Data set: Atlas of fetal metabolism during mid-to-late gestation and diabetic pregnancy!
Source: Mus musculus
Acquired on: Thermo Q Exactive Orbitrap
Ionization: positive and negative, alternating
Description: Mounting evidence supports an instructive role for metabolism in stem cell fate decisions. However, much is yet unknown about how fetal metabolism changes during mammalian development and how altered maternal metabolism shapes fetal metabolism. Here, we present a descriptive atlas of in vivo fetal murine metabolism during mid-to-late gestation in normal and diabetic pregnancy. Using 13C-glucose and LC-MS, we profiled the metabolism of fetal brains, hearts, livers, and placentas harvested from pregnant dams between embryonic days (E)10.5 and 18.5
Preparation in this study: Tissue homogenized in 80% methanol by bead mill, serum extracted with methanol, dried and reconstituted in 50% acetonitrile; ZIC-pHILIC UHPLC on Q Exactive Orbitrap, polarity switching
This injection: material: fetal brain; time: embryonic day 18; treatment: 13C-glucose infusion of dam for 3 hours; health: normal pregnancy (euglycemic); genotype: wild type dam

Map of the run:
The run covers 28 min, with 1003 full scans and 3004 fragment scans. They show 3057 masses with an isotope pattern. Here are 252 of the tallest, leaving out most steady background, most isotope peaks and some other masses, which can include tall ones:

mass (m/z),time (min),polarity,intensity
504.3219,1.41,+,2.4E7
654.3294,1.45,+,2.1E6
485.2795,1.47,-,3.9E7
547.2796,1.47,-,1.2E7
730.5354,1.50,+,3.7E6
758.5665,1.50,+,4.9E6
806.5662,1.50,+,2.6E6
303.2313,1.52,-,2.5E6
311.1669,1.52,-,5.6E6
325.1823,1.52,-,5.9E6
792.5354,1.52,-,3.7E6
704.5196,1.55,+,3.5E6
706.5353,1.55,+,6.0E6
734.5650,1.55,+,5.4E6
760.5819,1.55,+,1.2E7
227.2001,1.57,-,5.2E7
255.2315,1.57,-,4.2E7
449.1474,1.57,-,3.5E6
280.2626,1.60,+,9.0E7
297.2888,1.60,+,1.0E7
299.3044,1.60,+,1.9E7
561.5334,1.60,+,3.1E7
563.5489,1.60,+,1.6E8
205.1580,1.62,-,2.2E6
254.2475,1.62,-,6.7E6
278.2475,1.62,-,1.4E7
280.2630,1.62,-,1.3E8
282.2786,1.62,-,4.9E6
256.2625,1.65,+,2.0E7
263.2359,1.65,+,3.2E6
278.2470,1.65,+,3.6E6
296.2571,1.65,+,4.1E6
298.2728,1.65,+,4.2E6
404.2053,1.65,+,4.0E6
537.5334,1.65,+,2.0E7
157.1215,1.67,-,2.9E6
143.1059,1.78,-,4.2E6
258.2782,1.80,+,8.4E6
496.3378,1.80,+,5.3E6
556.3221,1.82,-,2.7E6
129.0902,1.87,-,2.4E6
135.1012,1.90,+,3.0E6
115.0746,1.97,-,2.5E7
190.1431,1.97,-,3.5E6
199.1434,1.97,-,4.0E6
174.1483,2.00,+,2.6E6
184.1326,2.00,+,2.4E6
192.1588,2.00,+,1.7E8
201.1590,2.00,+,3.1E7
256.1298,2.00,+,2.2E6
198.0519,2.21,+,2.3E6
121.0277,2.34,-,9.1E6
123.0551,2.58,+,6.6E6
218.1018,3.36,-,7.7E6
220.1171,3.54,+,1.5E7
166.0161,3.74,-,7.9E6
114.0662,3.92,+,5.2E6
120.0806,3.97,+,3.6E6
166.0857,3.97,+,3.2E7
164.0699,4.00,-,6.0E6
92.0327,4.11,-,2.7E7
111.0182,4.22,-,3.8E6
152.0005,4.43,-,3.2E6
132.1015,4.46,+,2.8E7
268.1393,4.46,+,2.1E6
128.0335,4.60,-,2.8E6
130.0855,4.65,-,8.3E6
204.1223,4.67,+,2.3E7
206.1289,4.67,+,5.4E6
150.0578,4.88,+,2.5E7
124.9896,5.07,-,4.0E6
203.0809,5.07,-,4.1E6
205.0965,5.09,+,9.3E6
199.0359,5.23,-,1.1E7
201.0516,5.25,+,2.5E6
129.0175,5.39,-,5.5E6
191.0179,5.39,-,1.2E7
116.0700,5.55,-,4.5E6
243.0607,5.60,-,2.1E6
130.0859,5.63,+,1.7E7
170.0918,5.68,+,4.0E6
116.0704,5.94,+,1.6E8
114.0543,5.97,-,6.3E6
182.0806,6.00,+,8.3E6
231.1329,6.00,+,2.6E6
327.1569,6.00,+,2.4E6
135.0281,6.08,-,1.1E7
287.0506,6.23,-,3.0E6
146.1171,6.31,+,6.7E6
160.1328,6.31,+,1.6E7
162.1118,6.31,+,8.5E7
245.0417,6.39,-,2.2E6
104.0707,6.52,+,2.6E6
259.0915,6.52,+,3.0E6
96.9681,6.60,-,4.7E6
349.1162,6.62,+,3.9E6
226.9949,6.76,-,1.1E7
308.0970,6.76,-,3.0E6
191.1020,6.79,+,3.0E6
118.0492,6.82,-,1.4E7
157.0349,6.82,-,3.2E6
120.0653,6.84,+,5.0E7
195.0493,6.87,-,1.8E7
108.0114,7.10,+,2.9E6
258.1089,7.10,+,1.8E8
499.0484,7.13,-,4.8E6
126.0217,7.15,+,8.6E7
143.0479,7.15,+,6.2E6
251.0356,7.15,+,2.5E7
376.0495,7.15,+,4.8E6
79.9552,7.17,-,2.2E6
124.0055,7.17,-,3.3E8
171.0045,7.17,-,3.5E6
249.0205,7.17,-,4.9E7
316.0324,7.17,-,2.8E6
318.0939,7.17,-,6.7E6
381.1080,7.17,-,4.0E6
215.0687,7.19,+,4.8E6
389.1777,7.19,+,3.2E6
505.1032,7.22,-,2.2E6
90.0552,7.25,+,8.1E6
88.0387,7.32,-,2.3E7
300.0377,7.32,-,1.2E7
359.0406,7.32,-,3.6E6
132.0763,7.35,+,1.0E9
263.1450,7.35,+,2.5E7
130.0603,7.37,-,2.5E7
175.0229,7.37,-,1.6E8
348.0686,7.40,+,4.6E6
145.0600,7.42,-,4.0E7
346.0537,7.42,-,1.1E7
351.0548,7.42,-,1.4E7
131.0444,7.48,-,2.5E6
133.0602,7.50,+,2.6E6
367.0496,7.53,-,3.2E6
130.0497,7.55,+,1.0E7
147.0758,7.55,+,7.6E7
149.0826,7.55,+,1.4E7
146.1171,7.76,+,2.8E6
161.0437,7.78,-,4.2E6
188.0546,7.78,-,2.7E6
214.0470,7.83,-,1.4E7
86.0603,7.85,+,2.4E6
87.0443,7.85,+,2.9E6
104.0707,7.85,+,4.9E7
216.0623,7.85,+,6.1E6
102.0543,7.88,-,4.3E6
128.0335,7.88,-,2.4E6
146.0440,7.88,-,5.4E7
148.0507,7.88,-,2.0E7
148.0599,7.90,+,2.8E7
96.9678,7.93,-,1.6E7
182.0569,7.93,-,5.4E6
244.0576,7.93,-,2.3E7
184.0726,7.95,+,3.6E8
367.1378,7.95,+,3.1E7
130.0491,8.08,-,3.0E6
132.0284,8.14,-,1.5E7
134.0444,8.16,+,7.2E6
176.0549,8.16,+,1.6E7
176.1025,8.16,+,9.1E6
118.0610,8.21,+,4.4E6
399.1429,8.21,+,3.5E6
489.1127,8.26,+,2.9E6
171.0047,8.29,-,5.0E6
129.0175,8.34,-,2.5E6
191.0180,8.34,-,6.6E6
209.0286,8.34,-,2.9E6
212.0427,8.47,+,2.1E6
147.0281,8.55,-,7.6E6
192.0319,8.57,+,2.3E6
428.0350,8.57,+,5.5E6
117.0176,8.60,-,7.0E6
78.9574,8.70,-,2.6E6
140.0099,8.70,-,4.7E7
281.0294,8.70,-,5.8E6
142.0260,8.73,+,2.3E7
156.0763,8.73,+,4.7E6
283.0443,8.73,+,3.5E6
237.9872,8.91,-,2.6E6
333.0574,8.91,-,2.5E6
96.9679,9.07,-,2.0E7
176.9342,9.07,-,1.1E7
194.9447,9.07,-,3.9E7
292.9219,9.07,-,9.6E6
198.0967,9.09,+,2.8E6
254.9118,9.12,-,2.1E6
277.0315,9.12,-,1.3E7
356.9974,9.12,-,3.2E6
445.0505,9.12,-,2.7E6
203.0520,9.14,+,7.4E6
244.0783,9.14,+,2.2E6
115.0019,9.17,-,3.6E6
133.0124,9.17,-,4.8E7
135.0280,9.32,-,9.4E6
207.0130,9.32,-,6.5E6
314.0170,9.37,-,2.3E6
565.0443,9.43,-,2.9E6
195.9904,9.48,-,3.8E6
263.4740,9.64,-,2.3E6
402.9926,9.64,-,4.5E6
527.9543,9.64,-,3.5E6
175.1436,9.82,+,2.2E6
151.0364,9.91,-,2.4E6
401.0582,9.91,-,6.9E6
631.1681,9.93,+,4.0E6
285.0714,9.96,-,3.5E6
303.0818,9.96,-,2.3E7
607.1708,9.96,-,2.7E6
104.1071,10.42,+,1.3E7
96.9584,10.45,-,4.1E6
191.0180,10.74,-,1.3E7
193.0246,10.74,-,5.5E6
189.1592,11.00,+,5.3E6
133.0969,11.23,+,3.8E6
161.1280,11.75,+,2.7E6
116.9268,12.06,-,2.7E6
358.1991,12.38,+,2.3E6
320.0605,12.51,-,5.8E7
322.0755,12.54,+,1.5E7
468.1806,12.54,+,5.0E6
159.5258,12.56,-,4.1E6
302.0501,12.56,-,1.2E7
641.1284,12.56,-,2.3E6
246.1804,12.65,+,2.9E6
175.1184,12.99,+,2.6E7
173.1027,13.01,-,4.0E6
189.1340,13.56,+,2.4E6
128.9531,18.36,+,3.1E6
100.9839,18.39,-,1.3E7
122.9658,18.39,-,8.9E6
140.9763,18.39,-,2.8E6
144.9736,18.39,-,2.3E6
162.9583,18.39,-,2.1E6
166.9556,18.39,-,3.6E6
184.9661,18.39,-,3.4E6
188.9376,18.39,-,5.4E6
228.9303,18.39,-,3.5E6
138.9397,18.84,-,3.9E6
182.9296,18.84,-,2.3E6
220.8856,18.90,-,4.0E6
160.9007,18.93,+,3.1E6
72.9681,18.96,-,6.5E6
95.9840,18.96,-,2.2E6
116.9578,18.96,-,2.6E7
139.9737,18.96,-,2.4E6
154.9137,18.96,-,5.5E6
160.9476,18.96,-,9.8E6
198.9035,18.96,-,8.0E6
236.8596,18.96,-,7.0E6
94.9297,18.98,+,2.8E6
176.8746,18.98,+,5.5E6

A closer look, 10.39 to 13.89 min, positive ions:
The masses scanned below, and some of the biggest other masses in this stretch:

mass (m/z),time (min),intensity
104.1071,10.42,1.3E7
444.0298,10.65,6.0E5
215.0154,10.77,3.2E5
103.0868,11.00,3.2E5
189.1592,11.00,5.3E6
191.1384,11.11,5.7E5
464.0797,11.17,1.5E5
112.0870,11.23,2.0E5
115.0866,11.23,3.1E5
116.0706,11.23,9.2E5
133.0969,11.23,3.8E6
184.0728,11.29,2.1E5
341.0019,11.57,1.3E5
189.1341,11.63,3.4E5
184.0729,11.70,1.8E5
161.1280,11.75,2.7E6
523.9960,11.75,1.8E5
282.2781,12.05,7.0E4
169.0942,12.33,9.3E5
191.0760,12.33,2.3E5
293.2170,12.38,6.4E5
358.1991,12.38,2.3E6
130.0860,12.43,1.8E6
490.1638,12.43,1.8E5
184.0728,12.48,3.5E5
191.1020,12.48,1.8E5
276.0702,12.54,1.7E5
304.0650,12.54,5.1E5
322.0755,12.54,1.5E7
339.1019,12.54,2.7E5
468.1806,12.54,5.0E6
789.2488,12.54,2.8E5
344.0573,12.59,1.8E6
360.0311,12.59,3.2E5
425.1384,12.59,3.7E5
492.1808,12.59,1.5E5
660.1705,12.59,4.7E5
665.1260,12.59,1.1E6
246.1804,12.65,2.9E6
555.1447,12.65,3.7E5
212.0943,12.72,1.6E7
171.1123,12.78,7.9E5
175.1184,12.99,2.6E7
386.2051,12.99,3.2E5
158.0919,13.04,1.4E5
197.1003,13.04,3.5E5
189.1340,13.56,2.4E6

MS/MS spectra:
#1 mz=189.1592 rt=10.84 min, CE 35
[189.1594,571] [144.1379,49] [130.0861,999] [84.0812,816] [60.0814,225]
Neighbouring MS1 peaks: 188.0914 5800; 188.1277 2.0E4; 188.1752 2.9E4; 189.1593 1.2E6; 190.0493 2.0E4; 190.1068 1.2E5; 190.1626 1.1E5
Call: Ion formula C9H21N2O2+; adduct and structure open. Likely class: Carboxylic acids and derivatives.
Peak formulas, by exact mass: 60.0814 C3H10N+ (C6H11NO2 lost); 84.0812 C5H10N+ (C4H11NO2 lost); 130.0861 C6H12NO2+ (C3H9N lost); 144.1379 C8H18NO+ (CH3NO lost); 189.1594 C9H21N2O2+ precursor

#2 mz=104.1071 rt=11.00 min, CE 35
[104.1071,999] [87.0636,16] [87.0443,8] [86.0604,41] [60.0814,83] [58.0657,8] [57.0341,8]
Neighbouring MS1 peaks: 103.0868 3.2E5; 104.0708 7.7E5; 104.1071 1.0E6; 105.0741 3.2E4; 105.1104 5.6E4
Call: Best structure, with high confidence: Choline, C[N+](C)(C)CCO (C5H14NO, [M]+). Likely class: Organonitrogen compounds.
Peak formulas, by exact mass: 57.0341 C3H5O+; 58.0657 C3H8N+ dimethyliminium; 60.0814 C3H10N+ protonated trimethylamine; 104.1071 C5H14NO+ precursor
Possible structures for C5H14NO [M]+ (probability): Choline, C[N+](C)(C)CCO (91%); not listed (9%)

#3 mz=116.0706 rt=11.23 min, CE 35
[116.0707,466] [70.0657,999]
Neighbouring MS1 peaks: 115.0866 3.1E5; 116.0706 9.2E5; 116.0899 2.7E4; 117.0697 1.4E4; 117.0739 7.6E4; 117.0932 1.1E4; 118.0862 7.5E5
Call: Best structure, with high confidence: Proline, O=C(O)C1CCCN1 (C5H9NO2, [M+H]+). Likely class: Carboxylic acids and derivatives.
Peak formulas, by exact mass: 70.0657 C4H8N+ pyrrolinium (proline/pyrrolidine immonium); 116.0707 C5H10NO2+ precursor
Possible structures for C5H9NO2 [M+H]+ (probability): Proline, O=C(O)C1CCCN1 (92%); not listed (8%)

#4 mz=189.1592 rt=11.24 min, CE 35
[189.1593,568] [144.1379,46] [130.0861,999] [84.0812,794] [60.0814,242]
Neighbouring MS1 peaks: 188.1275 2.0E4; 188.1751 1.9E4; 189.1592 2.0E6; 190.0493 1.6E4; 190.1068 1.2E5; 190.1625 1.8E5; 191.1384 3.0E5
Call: Ion formula C9H21N2O2+; adduct and structure open.
Peak formulas, by exact mass: 60.0814 C3H10N+ (C6H11NO2 lost); 84.0812 C5H10N+ (C4H11NO2 lost); 130.0861 C6H12NO2+ (C3H9N lost); 144.1379 C8H18NO+ (CH3NO lost); 189.1593 C9H21N2O2+ precursor

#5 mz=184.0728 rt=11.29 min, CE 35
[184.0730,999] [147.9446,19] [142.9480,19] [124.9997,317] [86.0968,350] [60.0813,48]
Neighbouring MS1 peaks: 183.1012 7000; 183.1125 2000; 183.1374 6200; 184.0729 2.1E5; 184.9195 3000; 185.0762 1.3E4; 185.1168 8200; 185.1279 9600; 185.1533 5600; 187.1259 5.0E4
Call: Best structure, with high confidence: Phosphocholine, C[N+](C)(C)CCOP(=O)([O-])O (C5H15NO4P, [M]+).
Peak formulas, by exact mass: 60.0813 C3H10N+ protonated trimethylamine; 86.0968 C5H12N+ (H3PO4 lost); 124.9997 C2H6O4P+ (C3H9N lost); 184.0730 C5H15NO4P+ precursor
Possible structures for C5H14NO4P [M]+ (probability): Phosphocholine, C[N+](C)(C)CCOP(=O)([O-])O (96%); not listed (4%)

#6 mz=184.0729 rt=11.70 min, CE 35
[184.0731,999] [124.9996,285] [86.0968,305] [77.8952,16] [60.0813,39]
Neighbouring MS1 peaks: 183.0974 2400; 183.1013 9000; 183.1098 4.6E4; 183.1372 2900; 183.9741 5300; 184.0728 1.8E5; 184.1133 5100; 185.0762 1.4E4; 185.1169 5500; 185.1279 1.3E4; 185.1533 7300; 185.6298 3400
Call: Best structure, with high confidence: Phosphocholine, C[N+](C)(C)CCOP(=O)([O-])O (C5H15NO4P, [M]+).
Peak formulas, by exact mass: 60.0813 C3H10N+ protonated trimethylamine; 86.0968 C5H12N+ (H3PO4 lost); 124.9996 C2H6O4P+ (C3H9N lost); 184.0731 C5H15NO4P+ precursor
Possible structures for C5H14NO4P [M]+ (probability): Phosphocholine, C[N+](C)(C)CCOP(=O)([O-])O (96%); not listed (4%)

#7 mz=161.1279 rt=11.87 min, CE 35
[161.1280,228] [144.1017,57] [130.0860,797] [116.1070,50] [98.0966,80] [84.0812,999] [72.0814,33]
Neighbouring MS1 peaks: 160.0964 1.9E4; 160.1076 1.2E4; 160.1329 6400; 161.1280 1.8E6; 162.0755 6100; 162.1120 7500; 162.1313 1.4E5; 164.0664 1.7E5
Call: [M+H]+ of N-Methyllysine (C7H16N2O2); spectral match. CNCCCCC(N)C(=O)O.
Peak formulas, by exact mass: 84.0812 C5H10N+ (C2H7NO2 lost); 98.0966 C6H12N+ (CH5NO2 lost); 116.1070 C6H14NO+ (CH3NO lost); 130.0860 C6H12NO2+ (CH5N lost); 144.1017 C7H14NO2+ (NH3 lost); 161.1280 C7H17N2O2+ precursor

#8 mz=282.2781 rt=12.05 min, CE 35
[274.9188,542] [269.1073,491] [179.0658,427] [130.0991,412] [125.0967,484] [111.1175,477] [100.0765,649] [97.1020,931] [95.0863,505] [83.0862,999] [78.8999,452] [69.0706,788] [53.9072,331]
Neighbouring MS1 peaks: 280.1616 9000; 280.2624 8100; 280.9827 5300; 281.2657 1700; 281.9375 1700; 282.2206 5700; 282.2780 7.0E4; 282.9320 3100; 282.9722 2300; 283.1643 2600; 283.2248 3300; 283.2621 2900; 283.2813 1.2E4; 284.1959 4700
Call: Ion formula C18H36NO+; adduct and structure open.
Peak formulas, by exact mass: 69.0706 C5H9+; 83.0862 C6H11+ (C12H25NO lost); 95.0863 C7H11+ (C11H25NO lost); 97.1020 C7H13+ (C11H23NO lost); 100.0765 C5H10NO+ (C13H26 lost); 111.1175 C8H15+ (C10H21NO lost); 125.0967 C8H13O+ (C10H23N lost)

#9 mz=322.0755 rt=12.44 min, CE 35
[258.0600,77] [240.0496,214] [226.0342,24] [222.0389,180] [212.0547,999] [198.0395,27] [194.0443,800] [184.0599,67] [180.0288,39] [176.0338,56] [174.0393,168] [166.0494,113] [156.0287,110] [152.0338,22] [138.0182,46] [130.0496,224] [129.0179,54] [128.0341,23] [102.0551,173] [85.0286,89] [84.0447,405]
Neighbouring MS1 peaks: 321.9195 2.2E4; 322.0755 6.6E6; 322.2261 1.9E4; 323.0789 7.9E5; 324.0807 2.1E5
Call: Likely formula C11H15NO10 ([M+H]+, ion C11H16NO10+).
Peak formulas, by exact mass: 84.0447 C4H6NO+; 85.0286 C4H5O2+; 102.0551 C4H8NO2+; 129.0179 C5H5O4+ (C6H11NO6 lost); 130.0496 C5H8NO3+ (C6H8O7 lost); 138.0182 C6H4NO3+ (C5H12O7 lost); 156.0287 C6H6NO4+ (C5H10O6 lost); 166.0494 C8H8NO3+ (C3H8O7 lost); 174.0393 C6H8NO5+ (C5H8O5 lost); 176.0338 C9H6NO3+; 184.0599 C8H10NO4+ (C3H6O6 lost); 194.0443 C9H8NO4+; 212.0547 C9H10NO5+ (C2H6O5 lost); 222.0389 C10H8NO5+; 240.0496 C10H10NO6+; 258.0600 C10H12NO7+ (CH2O2 + H2O lost)

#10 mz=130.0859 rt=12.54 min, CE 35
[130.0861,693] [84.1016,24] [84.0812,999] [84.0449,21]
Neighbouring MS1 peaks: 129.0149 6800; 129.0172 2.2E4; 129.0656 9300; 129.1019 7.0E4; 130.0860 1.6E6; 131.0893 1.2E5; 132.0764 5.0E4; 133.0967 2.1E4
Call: Likely formula C6H11NO2 ([M+H]+, ion C6H12NO2+). Likely class: Carboxylic acids and derivatives.
Peak formulas, by exact mass: 84.0812 C5H10N+ (CH2O2 lost); 130.0861 C6H12NO2+ precursor
Possible structures for C6H11NO2 [M+H]+ (probability): Pipecolic acid, O=C(O)C1CCCCN1 (14%); not listed (86%)

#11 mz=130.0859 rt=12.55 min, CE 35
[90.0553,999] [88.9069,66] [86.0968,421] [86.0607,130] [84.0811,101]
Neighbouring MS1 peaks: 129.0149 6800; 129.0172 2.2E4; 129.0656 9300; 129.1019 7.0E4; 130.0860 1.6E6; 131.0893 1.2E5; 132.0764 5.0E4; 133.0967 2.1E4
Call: Ion formula C6H12NO2+; adduct and structure open.
Peak formulas, by exact mass: 84.0811 C5H10N+ (CH2O2 lost); 86.0607 C4H8NO+ (C2H4O lost); 86.0968 C5H12N+ (CO2 lost); 90.0553 C3H8NO2+ (C3H4 lost)
Possible structures for C6H11NO2 [M+H]+ (probability): 2-(prop-1-en-2-ylamino)propanoic acid, C=C(C)NC(C)C(=O)O (23%); not listed (77%)

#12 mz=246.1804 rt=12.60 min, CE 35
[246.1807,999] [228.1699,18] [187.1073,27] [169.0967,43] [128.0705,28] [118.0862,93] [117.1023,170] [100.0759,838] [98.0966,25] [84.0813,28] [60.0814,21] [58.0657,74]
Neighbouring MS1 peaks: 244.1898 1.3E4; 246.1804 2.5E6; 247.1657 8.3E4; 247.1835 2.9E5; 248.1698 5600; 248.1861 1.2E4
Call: Likely formula C11H24N3O3 ([M]+, ion C11H24N3O3+). Likely class: Carboxylic acids and derivatives.
Peak formulas, by exact mass: 58.0657 C3H8N+ (C8H16N2O3 lost); 100.0759 C5H10NO+ (C6H14N2O2 lost); 117.1023 C5H13N2O+ (C6H11NO2 lost); 118.0862 C5H12NO2+ (C6H12N2O lost); 169.0967 C8H13N2O2+; 246.1807 C11H24N3O3+ precursor
Possible structures for C11H24N3O3 [M]+ (probability): C[N+](C)(C)CC(=O)NCCCCC(N)C(=O)O (22%); C[N+](C)(C)CC(=O)NC(CCCCN)C(=O)O (in silico) (12%); not listed (66%)

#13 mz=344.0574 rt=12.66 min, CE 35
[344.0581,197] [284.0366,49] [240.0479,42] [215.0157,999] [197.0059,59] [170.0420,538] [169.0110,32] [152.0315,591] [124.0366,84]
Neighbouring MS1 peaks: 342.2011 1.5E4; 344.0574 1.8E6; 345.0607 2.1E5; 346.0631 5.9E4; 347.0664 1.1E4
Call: This mass peaks at the same time as that of scan 9, and the two masses fit one molecule, C11H15NO10, as [M+H]+ there and [M+Na]+ here. The ion is then C11H15NNaO10+.
Peak formulas, by exact mass: 124.0366 C4H7NNaO2+; 152.0315 C5H7NNaO3+ (C6H8O7 lost); 170.0420 C5H9NNaO4+ (C6H6O6 lost); 197.0059 C6H6NaO6+ (C5H9NO4 lost); 215.0157 C6H8NaO7+ (C5H7NO3 lost); 240.0479 C8H11NNaO6+ (C3H4O4 lost); 284.0366 C9H11NNaO8+ (C2H4O2 lost); 344.0581 C11H15NNaO10+ precursor
Possible structures for C11H15NO10 [M+Na]+ (probability): O=C(O)CCC(NC(=O)CC(O)(CC(=O)O)C(=O)O)C(=O)O (16%); O=C(O)CCC(NC(=O)C(O)(CC(=O)O)CC(=O)O)C(=O)O (5%); NC(CCC(=O)OC(CC(=O)O)(CC(=O)O)C(=O)O)C(=O)O (5%); NC(CCC(=O)O)C(=O)OC(CC(=O)O)(CC(=O)O)C(=O)O (4%); not listed (70%)

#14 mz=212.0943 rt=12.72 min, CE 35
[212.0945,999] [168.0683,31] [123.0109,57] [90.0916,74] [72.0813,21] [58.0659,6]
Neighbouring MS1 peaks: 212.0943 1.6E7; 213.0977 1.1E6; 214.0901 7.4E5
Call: Ion formula C7H18NO4S+; adduct and structure open. Likely class: Organic sulfonic acids and derivatives.
Peak formulas, by exact mass: 58.0659 C3H8N+ (C4H10O4S lost); 72.0813 C4H10N+ (C3H8O4S lost); 90.0916 C4H12NO+ (C3H6O3S lost); 123.0109 C3H7O3S+ (C4H11NO lost); 168.0683 C5H14NO3S+ (C2H4O lost); 212.0945 C7H18NO4S+ precursor

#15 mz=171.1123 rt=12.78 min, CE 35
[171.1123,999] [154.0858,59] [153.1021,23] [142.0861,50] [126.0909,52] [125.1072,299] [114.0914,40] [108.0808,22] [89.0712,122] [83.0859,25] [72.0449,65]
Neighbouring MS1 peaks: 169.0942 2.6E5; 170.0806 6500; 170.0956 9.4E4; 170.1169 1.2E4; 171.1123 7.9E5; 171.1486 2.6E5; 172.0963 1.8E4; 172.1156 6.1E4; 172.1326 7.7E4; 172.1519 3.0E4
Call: Ion formula C8H15N2O2+; adduct and structure open.
Peak formulas, by exact mass: 72.0449 C3H6NO+ (C5H9NO lost); 83.0859 C6H11+ (C2H4N2O2 lost); 89.0712 C3H9N2O+ (C5H6O lost); 108.0808 C7H10N+ (CH5NO2 lost); 114.0914 C6H12NO+ (C2H3NO lost); 125.1072 C7H13N2+ (CH2O2 lost); 126.0909 C7H12NO+ (CH3NO lost); 142.0861 C7H12NO2+ (CH3N lost); 153.1021 C8H13N2O+ (H2O lost); 154.0858 C8H12NO2+ (NH3 lost); 171.1123 C8H15N2O2+ precursor
Possible structures for C8H14N2O2 [M+H]+ (probability): 1,5-diazecane-2,6-dione, O=C1CCCCNC(=O)CCN1 (10%); not listed (90%)

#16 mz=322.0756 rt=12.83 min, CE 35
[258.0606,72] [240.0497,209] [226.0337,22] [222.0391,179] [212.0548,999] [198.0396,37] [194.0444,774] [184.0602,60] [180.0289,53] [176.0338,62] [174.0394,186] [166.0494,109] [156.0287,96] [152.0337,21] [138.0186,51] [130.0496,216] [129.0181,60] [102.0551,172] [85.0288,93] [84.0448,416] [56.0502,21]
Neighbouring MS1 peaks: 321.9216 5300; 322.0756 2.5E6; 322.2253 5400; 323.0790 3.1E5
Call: Likely formula C11H15NO10 ([M+H]+, ion C11H16NO10+). Likely class: Carboxylic acids and derivatives.
Peak formulas, by exact mass: 84.0448 C4H6NO+; 85.0288 C4H5O2+; 102.0551 C4H8NO2+; 129.0181 C5H5O4+ (C6H11NO6 lost); 130.0496 C5H8NO3+ (C6H8O7 lost); 138.0186 C6H4NO3+ (C5H12O7 lost); 156.0287 C6H6NO4+ (C5H10O6 lost); 166.0494 C8H8NO3+ (C3H8O7 lost); 174.0394 C6H8NO5+ (C5H8O5 lost); 176.0338 C9H6NO3+; 180.0289 C8H6NO4+; 184.0602 C8H10NO4+ (C3H6O6 lost); 194.0444 C9H8NO4+; 212.0548 C9H10NO5+ (C2H6O5 lost); 222.0391 C10H8NO5+; 240.0497 C10H10NO6+; 258.0606 C10H12NO7+ (CH2O2 + H2O lost)

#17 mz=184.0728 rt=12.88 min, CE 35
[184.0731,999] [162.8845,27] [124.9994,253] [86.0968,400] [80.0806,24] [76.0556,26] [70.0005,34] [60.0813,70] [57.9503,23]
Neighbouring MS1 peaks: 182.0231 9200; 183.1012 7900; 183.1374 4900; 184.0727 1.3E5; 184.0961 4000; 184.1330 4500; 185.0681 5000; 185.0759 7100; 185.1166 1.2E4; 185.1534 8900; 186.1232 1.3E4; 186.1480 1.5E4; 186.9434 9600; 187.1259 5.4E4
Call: Best structure, with high confidence: Phosphocholine, C[N+](C)(C)CCOP(=O)([O-])O (C5H15NO4P, [M]+).
Peak formulas, by exact mass: 60.0813 C3H10N+ protonated trimethylamine; 86.0968 C5H12N+ (H3PO4 lost); 124.9994 C2H6O4P+ (C3H9N lost); 184.0731 C5H15NO4P+ precursor
Possible structures for C5H14NO4P [M]+ (probability): Phosphocholine, C[N+](C)(C)CCOP(=O)([O-])O (94%); not listed (6%)

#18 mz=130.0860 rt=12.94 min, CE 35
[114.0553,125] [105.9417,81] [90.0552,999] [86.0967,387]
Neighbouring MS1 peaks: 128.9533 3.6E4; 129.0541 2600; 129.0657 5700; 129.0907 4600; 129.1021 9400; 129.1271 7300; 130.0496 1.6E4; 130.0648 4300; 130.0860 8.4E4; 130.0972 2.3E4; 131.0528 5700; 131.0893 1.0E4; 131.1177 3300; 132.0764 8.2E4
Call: Ion formula C6H12NO2+; adduct and structure open.
Peak formulas, by exact mass: 86.0967 C5H12N+ (CO2 lost); 90.0552 C3H8NO2+ (C3H4 lost); 114.0553 C5H8NO2+ (CH4 lost)

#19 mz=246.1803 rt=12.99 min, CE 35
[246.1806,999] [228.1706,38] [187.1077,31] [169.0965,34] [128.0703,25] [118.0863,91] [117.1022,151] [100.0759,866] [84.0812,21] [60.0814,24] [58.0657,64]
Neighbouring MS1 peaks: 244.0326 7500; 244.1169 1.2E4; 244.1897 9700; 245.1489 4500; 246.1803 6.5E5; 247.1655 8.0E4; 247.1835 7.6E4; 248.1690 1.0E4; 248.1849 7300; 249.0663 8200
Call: Likely formula C11H24N3O3 ([M]+, ion C11H24N3O3+). Likely class: Carboxylic acids and derivatives.
Peak formulas, by exact mass: 58.0657 C3H8N+ (C8H16N2O3 lost); 100.0759 C5H10NO+ (C6H14N2O2 lost); 117.1022 C5H13N2O+ (C6H11NO2 lost); 118.0863 C5H12NO2+ (C6H12N2O lost); 228.1706 C11H22N3O2+ (H2O lost); 246.1806 C11H24N3O3+ precursor
Possible structures for C11H24N3O3 [M]+ (probability): C[N+](C)(C)CC(=O)NCCCCC(N)C(=O)O (22%); C[N+](C)(C)CC(=O)NC(CCCCN)C(=O)O (in silico) (12%); not listed (66%)

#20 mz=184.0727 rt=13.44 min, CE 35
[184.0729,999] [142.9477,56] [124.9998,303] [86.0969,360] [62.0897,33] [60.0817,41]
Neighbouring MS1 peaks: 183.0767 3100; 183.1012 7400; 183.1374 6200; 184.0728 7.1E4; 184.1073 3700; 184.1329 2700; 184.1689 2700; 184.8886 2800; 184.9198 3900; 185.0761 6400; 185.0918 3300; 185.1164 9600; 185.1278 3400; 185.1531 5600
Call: Ion formula C5H15NO4P+; adduct and structure open.
Peak formulas, by exact mass: 60.0817 C3H10N+ (C2H5O4P lost); 86.0969 C5H12N+ (H3PO4 lost); 124.9998 C2H6O4P+ (C3H9N lost); 184.0729 C5H15NO4P+ precursor

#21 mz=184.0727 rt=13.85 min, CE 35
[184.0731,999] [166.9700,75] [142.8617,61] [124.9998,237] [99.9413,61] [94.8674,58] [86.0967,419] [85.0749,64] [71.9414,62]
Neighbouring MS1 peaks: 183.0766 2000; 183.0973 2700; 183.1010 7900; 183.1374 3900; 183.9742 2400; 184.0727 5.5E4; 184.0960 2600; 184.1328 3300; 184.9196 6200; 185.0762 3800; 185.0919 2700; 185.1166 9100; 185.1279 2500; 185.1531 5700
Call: Ion formula C5H15NO4P+; adduct and structure open. Likely class: Organic phosphoric acids and derivatives.
Peak formulas, by exact mass: 86.0967 C5H12N+ (H3PO4 lost); 124.9998 C2H6O4P+ (C3H9N lost); 184.0731 C5H15NO4P+ precursor

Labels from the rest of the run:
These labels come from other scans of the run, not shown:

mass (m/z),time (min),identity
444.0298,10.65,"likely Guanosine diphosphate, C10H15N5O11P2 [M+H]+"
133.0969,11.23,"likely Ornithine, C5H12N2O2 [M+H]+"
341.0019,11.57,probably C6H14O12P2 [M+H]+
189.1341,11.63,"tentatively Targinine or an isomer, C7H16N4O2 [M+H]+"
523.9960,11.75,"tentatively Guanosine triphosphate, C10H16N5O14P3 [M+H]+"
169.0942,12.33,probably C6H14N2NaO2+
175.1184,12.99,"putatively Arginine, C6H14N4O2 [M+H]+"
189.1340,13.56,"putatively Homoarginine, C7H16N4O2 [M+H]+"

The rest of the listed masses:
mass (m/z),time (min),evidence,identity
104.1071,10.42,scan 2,"Choline, C5H14NO [M]+"
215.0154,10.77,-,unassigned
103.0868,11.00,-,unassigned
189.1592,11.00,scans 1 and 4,C9H21N2O2+
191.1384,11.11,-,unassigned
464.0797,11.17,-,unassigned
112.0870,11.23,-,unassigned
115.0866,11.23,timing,probably [M+H-H2O]+ of the molecule that gives 133.0969 (likely Ornithine)
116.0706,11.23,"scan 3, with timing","Proline, C5H9NO2 [M+H]+, though it may just be [M+H-NH3]+ of the molecule that gives 133.0969 (likely Ornithine)"
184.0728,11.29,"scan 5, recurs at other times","Phosphocholine, C5H15NO4P [M]+ (perhaps background, or a peak's tail)"
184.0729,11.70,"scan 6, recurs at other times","Phosphocholine, C5H15NO4P [M]+ (perhaps background, or a peak's tail)"
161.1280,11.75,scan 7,"putatively N-Methyllysine, C7H16N2O2 [M+H]+"
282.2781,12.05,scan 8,C18H36NO+
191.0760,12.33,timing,probably [M+2Na-H]+ of the molecule that gives 169.0942 (C6H14N2O2)
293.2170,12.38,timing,probably [2M+H]+ of the molecule that gives 169.0942 (C6H14N2O2)
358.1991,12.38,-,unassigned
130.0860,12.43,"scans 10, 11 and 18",probably C6H11NO2 [M+H]+
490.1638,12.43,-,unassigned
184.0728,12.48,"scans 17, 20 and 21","Phosphocholine, C5H15NO4P [M]+"
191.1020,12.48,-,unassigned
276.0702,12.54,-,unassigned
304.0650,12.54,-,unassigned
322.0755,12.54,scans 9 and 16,probably C11H15NO10 [M+H]+
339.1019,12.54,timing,probably [M+NH4]+ of the molecule that gives 322.0755 (C11H15NO10)
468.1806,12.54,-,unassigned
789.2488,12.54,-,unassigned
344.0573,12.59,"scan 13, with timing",probably [M+Na]+ of the molecule that gives 322.0755 (C11H15NO10)
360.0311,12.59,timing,probably [M+K]+ of the molecule that gives 322.0755 (C11H15NO10)
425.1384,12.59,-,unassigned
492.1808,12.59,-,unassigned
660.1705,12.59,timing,probably [2M+NH4]+ of the molecule that gives 322.0755 (C11H15NO10)
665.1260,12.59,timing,probably [2M+Na]+ of the molecule that gives 322.0755 (C11H15NO10)
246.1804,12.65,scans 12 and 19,probably C11H24N3O3 [M]+
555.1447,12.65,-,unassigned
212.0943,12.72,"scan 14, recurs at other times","C7H18NO4S+ (perhaps background, or a peak's tail)"
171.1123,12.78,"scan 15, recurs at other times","C8H15N2O2+ (perhaps background, or a peak's tail)"
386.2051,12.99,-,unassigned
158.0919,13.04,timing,probably [M+H-NH3]+ of the molecule that gives 175.1184 (putatively Arginine)
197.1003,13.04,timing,probably [M+Na]+ of the molecule that gives 175.1184 (putatively Arginine)

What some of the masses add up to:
- At 11.23 min, 2 masses probably come from one molecule, likely Ornithine (C5H12N2O2): 133.0969 [M+H]+ and 115.0866 [M+H-H2O]+.
- At 12.33 min, 3 masses probably come from one molecule, C6H14N2O2: 169.0942 [M+Na]+, 191.0760 [M+2Na-H]+ and 293.2170 [2M+H]+.
- At 12.54 min, 6 masses probably come from one molecule, C11H15NO10: 322.0755 [M+H]+, 344.0573 [M+Na]+, 339.1019 [M+NH4]+, 360.0311 [M+K]+, 665.1260 [2M+Na]+ and 660.1705 [2M+NH4]+.
- At 12.99 min, 3 masses probably come from one molecule, putatively Arginine (C6H14N4O2): 175.1184 [M+H]+, 197.1003 [M+Na]+ and 158.0919 [M+H-NH3]+.